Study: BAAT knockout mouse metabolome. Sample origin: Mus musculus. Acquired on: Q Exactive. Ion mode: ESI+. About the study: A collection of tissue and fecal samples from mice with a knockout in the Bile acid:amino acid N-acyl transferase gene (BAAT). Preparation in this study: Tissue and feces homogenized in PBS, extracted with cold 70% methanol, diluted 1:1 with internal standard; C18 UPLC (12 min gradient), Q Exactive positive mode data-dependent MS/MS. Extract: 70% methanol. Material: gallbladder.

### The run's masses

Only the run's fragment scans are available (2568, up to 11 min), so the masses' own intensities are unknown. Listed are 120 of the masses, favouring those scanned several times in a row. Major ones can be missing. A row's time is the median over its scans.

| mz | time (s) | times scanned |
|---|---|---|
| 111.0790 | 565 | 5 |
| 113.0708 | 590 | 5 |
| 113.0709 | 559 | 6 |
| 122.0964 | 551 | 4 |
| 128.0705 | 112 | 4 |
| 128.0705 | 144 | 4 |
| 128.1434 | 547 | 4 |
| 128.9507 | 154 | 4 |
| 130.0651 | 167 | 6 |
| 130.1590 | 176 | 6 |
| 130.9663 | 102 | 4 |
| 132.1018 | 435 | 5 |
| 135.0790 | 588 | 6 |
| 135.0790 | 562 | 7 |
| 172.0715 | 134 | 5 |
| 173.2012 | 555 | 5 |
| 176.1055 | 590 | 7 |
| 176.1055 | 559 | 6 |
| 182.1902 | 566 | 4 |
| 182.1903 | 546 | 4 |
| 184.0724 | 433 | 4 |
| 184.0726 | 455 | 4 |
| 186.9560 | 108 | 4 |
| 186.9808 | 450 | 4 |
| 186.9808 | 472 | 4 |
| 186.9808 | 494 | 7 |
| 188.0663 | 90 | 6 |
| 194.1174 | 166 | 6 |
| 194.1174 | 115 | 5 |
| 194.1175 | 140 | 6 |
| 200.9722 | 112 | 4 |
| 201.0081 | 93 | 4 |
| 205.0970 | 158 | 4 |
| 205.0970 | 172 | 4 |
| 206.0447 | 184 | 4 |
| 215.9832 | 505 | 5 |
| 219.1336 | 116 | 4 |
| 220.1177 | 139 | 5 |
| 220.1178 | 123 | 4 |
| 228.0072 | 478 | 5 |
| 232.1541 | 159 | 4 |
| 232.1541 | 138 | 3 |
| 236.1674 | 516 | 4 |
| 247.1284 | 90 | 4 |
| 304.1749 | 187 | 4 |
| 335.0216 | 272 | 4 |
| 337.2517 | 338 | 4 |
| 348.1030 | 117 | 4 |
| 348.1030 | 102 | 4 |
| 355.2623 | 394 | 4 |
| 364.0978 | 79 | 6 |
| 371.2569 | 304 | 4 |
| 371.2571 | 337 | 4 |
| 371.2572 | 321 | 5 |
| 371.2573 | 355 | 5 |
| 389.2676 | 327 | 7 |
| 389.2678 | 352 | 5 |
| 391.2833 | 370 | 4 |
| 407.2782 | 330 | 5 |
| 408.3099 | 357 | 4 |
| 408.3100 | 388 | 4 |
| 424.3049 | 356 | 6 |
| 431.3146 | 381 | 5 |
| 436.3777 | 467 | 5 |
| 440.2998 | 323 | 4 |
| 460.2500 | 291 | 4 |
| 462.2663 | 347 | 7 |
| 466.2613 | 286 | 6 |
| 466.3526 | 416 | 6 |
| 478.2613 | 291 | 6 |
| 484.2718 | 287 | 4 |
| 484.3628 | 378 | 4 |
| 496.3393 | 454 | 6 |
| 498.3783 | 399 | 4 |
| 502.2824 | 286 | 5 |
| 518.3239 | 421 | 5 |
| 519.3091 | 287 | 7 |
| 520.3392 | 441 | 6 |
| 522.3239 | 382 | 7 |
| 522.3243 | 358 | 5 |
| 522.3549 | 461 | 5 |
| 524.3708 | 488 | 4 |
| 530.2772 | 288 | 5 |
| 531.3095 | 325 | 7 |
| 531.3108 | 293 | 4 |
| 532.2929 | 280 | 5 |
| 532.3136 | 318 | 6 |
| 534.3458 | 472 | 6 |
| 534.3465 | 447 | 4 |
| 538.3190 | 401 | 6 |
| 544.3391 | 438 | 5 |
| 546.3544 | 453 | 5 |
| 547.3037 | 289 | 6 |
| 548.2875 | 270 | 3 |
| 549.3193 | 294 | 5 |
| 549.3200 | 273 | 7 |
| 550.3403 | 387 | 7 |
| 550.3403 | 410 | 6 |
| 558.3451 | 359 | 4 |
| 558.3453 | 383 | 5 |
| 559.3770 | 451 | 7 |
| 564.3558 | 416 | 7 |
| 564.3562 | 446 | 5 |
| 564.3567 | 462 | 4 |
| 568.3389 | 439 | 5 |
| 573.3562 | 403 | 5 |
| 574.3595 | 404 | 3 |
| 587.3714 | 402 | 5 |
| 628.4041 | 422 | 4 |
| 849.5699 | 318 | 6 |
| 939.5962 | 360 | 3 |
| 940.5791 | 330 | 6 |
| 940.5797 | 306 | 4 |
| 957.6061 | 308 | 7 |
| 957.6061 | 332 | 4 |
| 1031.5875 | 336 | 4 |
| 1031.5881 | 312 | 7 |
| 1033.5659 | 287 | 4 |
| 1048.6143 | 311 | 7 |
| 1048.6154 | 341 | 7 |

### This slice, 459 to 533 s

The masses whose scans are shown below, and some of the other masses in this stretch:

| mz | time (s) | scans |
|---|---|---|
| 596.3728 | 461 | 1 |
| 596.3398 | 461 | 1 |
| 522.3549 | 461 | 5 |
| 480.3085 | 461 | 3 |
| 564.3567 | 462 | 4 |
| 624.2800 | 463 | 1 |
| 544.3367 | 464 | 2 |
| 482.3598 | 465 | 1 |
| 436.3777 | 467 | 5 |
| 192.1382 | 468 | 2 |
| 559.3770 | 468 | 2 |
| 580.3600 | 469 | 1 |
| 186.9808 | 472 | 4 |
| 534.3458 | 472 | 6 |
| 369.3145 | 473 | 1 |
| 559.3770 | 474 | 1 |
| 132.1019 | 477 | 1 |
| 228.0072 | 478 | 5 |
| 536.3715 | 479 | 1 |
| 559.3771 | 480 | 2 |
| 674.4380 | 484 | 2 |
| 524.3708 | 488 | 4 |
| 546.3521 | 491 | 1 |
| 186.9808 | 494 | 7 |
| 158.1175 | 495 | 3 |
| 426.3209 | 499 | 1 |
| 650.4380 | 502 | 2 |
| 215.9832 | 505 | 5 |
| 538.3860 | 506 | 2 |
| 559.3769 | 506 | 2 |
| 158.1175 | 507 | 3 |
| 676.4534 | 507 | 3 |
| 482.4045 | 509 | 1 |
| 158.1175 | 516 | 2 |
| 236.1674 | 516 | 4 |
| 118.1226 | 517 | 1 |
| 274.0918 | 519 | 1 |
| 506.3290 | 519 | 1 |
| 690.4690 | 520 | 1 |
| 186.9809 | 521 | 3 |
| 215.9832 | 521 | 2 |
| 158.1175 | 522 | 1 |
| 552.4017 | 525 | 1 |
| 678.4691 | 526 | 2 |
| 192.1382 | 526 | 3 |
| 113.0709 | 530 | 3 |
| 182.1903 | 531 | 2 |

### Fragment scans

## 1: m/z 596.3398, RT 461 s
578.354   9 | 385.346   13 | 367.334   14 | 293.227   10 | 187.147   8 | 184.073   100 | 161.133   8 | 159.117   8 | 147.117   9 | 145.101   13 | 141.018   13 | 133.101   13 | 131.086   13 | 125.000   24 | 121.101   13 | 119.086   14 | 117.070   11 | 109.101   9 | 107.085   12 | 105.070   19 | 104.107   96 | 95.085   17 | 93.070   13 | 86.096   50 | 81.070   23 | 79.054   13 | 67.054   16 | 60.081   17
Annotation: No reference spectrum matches. Candidate ion formulas, none certain: C31H50NO10+ 0.13. Low-mass fragments fit 105.070 C8H9+, 104.107 C5H14NO+, 95.085 C7H11+, 86.096 C5H12N+, 81.070 C6H9+.

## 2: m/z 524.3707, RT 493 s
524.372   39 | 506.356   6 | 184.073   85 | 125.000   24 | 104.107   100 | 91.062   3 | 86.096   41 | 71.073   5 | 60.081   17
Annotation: LPC 18:0, C26H54NO7P, [M+H]+; lysophosphatidylcholine by its class-specific fragments. Branching and the place of the chain on the backbone are not determined.

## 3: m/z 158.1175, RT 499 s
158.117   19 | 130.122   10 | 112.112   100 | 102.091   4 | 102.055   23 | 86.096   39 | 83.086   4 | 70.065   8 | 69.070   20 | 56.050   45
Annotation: Fragments: 130.122 C7H16NO+, 112.112 C7H14N+, 102.055 C4H8NO2+, 86.096 C5H12N+, 69.070 C5H9+, 56.050 C3H6N+. Likely formula C8H15NO2 ([M+H]+, ion C8H16NO2+). Confidence 0.87.
Chance of each structure for C8H15NO2 [M+H]+:
  2-(ethenylamino)-4-methylpentanoic acid, C=CNC(CC(C)C)C(=O)O (13%)
  2-methyl-4-(2-methylpropyl)-1,3-oxazolidin-5-one, CC(C)CC1NC(C)OC1=O (4%)
  other (83%)

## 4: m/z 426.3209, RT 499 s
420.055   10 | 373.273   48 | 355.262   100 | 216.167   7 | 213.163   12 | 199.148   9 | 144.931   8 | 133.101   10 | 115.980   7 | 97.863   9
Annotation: Assigned ions: 373.273 C24H37O3+, 355.262 C24H35O2+, 213.163 C16H21+. cholic acid, CC(CCC(=O)O)C1CCC2C3C(O)CC4CC(O)CCC4(C)C3CC(O)C12C or a close isomer (C24H40O5, [M+NH4]+). Confidence 0.93.
Chance of each structure for C24H40O5 [M+NH4]+:
  cholic acid, CC(CCC(=O)O)C1CCC2C3C(O)CC4CC(O)CCC4(C)C3CC(O)C12C (31%)
  avicholic acid, CC(CCC(=O)O)C1C(O)CC2C3C(O)CC4CC(O)CCC4(C)C3CCC21C (4%)
  other (65%)

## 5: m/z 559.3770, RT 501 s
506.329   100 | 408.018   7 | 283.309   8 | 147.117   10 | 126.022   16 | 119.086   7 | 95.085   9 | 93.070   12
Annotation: Fragment formulas: 506.329 C29H48NO4S+, 126.022 C2H8NO3S+. Likely formula C29H51NO6S ([M+NH4]+, ion C29H55N2O6S+). Confidence 0.95. Class: Steroids and steroid derivatives.
Chance of each structure for C29H51NO6S [M+NH4]+:
  3alpha,7alpha-dihydroxy-5beta-cholestan-26-oyl taurine, CC(CCCC(C)C1CCC2C3C(O)CC4CC(O)CCC4(C)C3CCC12C)C(=O)NCCS(=O)(=O)O (47%)
  CCC1C(O)C2C3CCC(C(C)CCCC(=O)NCCS(=O)(=O)O)C3C(C)CC2C2(C)CCC(O)CC12 (8%)
  CC(CCC(=O)N(CCS(=O)(=O)O)C(C)C)C1CCC2C3CCC4CC(O)CCC4(C)C3CC(O)C12C (4%)
  COC1CC2CCC(CCC3CC(O)CCC32C)C2CCC(C(C)CCC(=O)NCCS(=O)(=O)O)C12C (3%)
  other (38%)

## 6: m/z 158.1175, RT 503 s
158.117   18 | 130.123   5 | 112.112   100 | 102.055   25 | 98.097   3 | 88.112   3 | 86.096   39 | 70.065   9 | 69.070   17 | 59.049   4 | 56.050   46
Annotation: Fragments: 112.112 C7H14N+, 86.096 C5H12N+, 56.050 C3H6N+. Likely formula C8H15NO2 ([M+H]+, ion C8H16NO2+). Confidence 0.86.
Chance of each structure for C8H15NO2 [M+H]+:
  2-(ethenylamino)-4-methylpentanoic acid, C=CNC(CC(C)C)C(=O)O (13%)
  2-methyl-4-(2-methylpropyl)-1,3-oxazolidin-5-one, CC(C)CC1NC(C)OC1=O (4%)
  other (83%)

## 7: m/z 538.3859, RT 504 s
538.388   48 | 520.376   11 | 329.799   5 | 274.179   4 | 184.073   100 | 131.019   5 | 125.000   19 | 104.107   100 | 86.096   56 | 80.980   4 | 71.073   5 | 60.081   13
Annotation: Peaks explained: 184.073 C5H15NO4P+, 125.000 C2H6O4P+, 104.107 C5H14NO+, 86.096 C5H12N+. lysophosphatidylcholine; LPC 19:0; C27H56NO7P; [M+H]+.

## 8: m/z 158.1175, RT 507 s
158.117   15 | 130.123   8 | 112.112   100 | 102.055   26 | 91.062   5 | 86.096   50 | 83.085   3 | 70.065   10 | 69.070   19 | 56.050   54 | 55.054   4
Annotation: Fragments: 112.112 C7H14N+, 102.055 C4H8NO2+, 86.096 C5H12N+, 70.065 C4H8N+, 69.070 C5H9+, 56.050 C3H6N+. Likely formula C8H15NO2 ([M+H]+, ion C8H16NO2+). Confidence 0.87.
Chance of each structure for C8H15NO2 [M+H]+:
  2-(ethenylamino)-4-methylpentanoic acid, C=CNC(CC(C)C)C(=O)O (13%)
  2-methyl-4-(2-methylpropyl)-1,3-oxazolidin-5-one, CC(C)CC1NC(C)OC1=O (4%)
  other (83%)

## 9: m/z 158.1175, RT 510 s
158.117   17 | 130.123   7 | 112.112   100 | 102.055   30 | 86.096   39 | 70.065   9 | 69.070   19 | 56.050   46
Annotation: Assigned ions: 112.112 C7H14N+, 86.096 C5H12N+, 56.050 C3H6N+. Likely formula C8H15NO2 ([M+H]+, ion C8H16NO2+). Confidence 0.87.
Chance of each structure for C8H15NO2 [M+H]+:
  2-(ethenylamino)-4-methylpentanoic acid, C=CNC(CC(C)C)C(=O)O (13%)
  2-methyl-4-(2-methylpropyl)-1,3-oxazolidin-5-one, CC(C)CC1NC(C)OC1=O (4%)
  other (83%)

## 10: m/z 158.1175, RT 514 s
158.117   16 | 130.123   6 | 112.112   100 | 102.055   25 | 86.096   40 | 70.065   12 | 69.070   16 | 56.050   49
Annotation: Fragment formulas: 112.112 C7H14N+, 86.096 C5H12N+, 56.050 C3H6N+. Likely formula C8H15NO2 ([M+H]+, ion C8H16NO2+). Confidence 0.87.
Chance of each structure for C8H15NO2 [M+H]+:
  2-(ethenylamino)-4-methylpentanoic acid, C=CNC(CC(C)C)C(=O)O (13%)
  2-methyl-4-(2-methylpropyl)-1,3-oxazolidin-5-one, CC(C)CC1NC(C)OC1=O (4%)
  other (83%)

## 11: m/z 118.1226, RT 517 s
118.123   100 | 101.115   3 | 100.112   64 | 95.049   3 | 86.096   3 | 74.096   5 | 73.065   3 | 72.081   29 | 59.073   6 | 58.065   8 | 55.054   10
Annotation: Assigned ions: 100.112 C6H14N+, 72.081 C4H10N+. Likely formula C6H15NO ([M+H]+, ion C6H16NO+). Confidence 0.99.
Chance of each structure for C6H15NO [M+H]+:
  N,N-Diethylethanolamine, CCN(CC)CCO (38%)
  3-(ethylamino)butan-2-ol, CCNC(C)C(C)O (7%)
  other (55%)

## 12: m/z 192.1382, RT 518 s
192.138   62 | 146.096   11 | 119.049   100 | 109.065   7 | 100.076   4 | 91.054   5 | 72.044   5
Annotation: Putatively DEET (C12H17NO, [M+H]+): CCN(CC)C(=O)c1cccc(C)c1

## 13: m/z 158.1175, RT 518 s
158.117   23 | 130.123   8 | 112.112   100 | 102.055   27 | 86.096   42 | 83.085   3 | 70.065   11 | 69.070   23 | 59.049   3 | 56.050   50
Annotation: Assigned product ions: 112.112 C7H14N+, 86.096 C5H12N+, 56.050 C3H6N+. Likely formula C8H15NO2 ([M+H]+, ion C8H16NO2+). Confidence 0.86.
Chance of each structure for C8H15NO2 [M+H]+:
  2-(ethenylamino)-4-methylpentanoic acid, C=CNC(CC(C)C)C(=O)O (13%)
  2-methyl-4-(2-methylpropyl)-1,3-oxazolidin-5-one, CC(C)CC1NC(C)OC1=O (4%)
  other (83%)

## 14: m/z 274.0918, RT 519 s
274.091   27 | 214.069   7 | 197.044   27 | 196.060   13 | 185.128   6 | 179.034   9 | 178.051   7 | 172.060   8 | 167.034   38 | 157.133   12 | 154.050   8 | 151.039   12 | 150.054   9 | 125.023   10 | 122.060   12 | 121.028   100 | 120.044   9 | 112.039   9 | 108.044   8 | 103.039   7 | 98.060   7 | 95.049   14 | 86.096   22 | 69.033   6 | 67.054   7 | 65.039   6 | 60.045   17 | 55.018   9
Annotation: Assigned ions: 197.044 C9H9O5+, 167.034 C8H7O4+, 121.028 C7H5O2+, 86.096 C5H12N+. Composition C11H16NO7+; not identified further. Confidence 1.00.

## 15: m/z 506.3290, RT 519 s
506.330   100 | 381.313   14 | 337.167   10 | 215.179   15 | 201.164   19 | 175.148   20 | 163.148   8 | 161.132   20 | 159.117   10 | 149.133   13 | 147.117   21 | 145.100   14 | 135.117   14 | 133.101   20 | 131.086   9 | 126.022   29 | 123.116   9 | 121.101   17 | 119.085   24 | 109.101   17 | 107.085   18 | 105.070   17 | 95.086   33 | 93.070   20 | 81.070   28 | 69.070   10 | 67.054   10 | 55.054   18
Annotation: [M+H-2H2O]+ of C29H51NO6S; a weak lead is 3alpha,7alpha-dihydroxy-5beta-cholestan-26-oyl taurine, CC(CCCC(C)C1CCC2C3C(O)CC4CC(O)CCC4(C)C3CCC12C)C(=O)NCCS(=O)(=O)O or something close to it. Confidence 0.50.
Chance of each structure for C29H51NO6S [M+H-2H2O]+:
  3alpha,7alpha-dihydroxy-5beta-cholestan-26-oyl taurine, CC(CCCC(C)C1CCC2C3C(O)CC4CC(O)CCC4(C)C3CCC12C)C(=O)NCCS(=O)(=O)O (39%)
  other (61%)

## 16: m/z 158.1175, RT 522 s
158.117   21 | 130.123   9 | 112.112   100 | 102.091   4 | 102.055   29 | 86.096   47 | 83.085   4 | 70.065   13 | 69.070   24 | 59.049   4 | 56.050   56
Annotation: Fragments: 112.112 C7H14N+, 102.055 C4H8NO2+, 86.096 C5H12N+, 56.050 C3H6N+. Likely formula C8H15NO2 ([M+H]+, ion C8H16NO2+). Confidence 0.87.
Chance of each structure for C8H15NO2 [M+H]+:
  2-(ethenylamino)-4-methylpentanoic acid, C=CNC(CC(C)C)C(=O)O (13%)
  2-methyl-4-(2-methylpropyl)-1,3-oxazolidin-5-one, CC(C)CC1NC(C)OC1=O (4%)
  other (83%)

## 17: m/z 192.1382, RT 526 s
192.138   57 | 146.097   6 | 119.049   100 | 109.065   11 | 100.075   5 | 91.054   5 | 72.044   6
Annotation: Assigned ions: 119.049 C8H7O+, 109.065 C7H9O+. DEET, C12H17NO, [M+H]+, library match (level 2). SMILES c1ccc(C)cc1C(=O)N(CC)CC

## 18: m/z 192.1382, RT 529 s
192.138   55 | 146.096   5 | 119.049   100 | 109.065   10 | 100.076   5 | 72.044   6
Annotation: Assigned product ions: 146.096 C10H12N+, 119.049 C8H7O+, 109.065 C7H9O+, 100.076 C5H10NO+, 72.044 C3H6NO+. Composition C12H18NO+; not identified further. Confidence 1.00.

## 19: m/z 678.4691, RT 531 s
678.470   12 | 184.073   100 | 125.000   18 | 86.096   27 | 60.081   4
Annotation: Assigned product ions: 184.073 C5H15NO4P+, 125.000 C2H6O4P+, 86.096 C5H12N+. Composition C35H69NO9P+; not identified further. Confidence 0.98. Class: Glycerophospholipids.

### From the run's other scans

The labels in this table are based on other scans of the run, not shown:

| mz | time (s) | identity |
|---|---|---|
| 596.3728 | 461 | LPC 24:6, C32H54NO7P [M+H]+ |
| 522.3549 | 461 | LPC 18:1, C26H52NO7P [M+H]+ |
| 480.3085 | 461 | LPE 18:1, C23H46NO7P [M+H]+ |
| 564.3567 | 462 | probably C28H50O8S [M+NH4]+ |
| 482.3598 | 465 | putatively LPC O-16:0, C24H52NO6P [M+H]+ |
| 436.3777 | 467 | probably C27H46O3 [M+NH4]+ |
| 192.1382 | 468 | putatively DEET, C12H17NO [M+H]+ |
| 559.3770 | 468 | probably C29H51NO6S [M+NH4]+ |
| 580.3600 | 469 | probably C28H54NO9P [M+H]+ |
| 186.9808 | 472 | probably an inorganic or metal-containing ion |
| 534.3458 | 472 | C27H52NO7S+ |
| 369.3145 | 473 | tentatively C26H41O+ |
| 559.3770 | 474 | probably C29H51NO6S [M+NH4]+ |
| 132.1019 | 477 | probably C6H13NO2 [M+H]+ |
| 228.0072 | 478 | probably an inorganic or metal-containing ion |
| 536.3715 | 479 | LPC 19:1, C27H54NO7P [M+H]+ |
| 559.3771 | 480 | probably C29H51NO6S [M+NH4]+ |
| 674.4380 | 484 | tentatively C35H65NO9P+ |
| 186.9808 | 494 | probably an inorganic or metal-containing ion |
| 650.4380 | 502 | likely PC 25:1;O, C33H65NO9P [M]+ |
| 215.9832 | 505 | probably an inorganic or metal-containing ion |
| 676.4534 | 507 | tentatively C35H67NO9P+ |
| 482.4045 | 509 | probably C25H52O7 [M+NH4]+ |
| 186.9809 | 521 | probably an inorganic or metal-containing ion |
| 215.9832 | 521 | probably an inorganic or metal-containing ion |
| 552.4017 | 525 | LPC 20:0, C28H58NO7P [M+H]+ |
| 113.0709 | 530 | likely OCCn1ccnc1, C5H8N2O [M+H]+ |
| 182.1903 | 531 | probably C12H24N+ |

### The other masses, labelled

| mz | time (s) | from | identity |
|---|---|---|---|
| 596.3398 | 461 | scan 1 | unknown |
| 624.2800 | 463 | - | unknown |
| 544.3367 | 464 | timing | probably [M+Na]+ of the molecule that gives 522.3549 (LPC 18:1) |
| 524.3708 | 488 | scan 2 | LPC 18:0, C26H54NO7P [M+H]+ |
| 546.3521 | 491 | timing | probably [M+Na]+ of the molecule that gives 524.3708 (LPC 18:0) |
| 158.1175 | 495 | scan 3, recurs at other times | probably C8H15NO2 [M+H]+ (perhaps background, or a peak's tail) |
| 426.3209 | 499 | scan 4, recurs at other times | cholic acid or an isomer, C24H40O5 [M+NH4]+ (perhaps background, or a peak's tail) |
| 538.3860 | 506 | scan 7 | LPC 19:0, C27H56NO7P [M+H]+ |
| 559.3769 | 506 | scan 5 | probably C29H51NO6S [M+NH4]+ |
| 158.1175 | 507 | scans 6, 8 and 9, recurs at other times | probably C8H15NO2 [M+H]+ (perhaps background, or a peak's tail) |
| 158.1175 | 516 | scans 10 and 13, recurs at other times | probably C8H15NO2 [M+H]+ (perhaps background, or a peak's tail) |
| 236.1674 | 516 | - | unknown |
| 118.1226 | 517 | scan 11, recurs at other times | probably C6H15NO [M+H]+ (perhaps background, or a peak's tail) |
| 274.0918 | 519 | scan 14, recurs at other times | C11H16NO7+ (perhaps background, or a peak's tail) |
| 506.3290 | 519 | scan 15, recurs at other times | tentatively 3alpha,7alpha-dihydroxy-5beta-cholestan-26-oyl taurine or an isomer, C29H51NO6S [M+H-2H2O]+ (perhaps background, or a peak's tail) |
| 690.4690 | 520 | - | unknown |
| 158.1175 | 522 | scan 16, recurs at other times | probably C8H15NO2 [M+H]+ (perhaps background, or a peak's tail) |
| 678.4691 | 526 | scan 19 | C35H69NO9P+ |
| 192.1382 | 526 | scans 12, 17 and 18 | putatively DEET, C12H17NO [M+H]+ |

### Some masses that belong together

- At 461 s, 2 masses probably come from one molecule, LPC 18:1 (C26H52NO7P): 522.3549 [M+H]+ and 544.3367 [M+Na]+.
- At 488 s, 2 masses probably come from one molecule, LPC 18:0 (C26H54NO7P): 524.3708 [M+H]+ and 546.3521 [M+Na]+.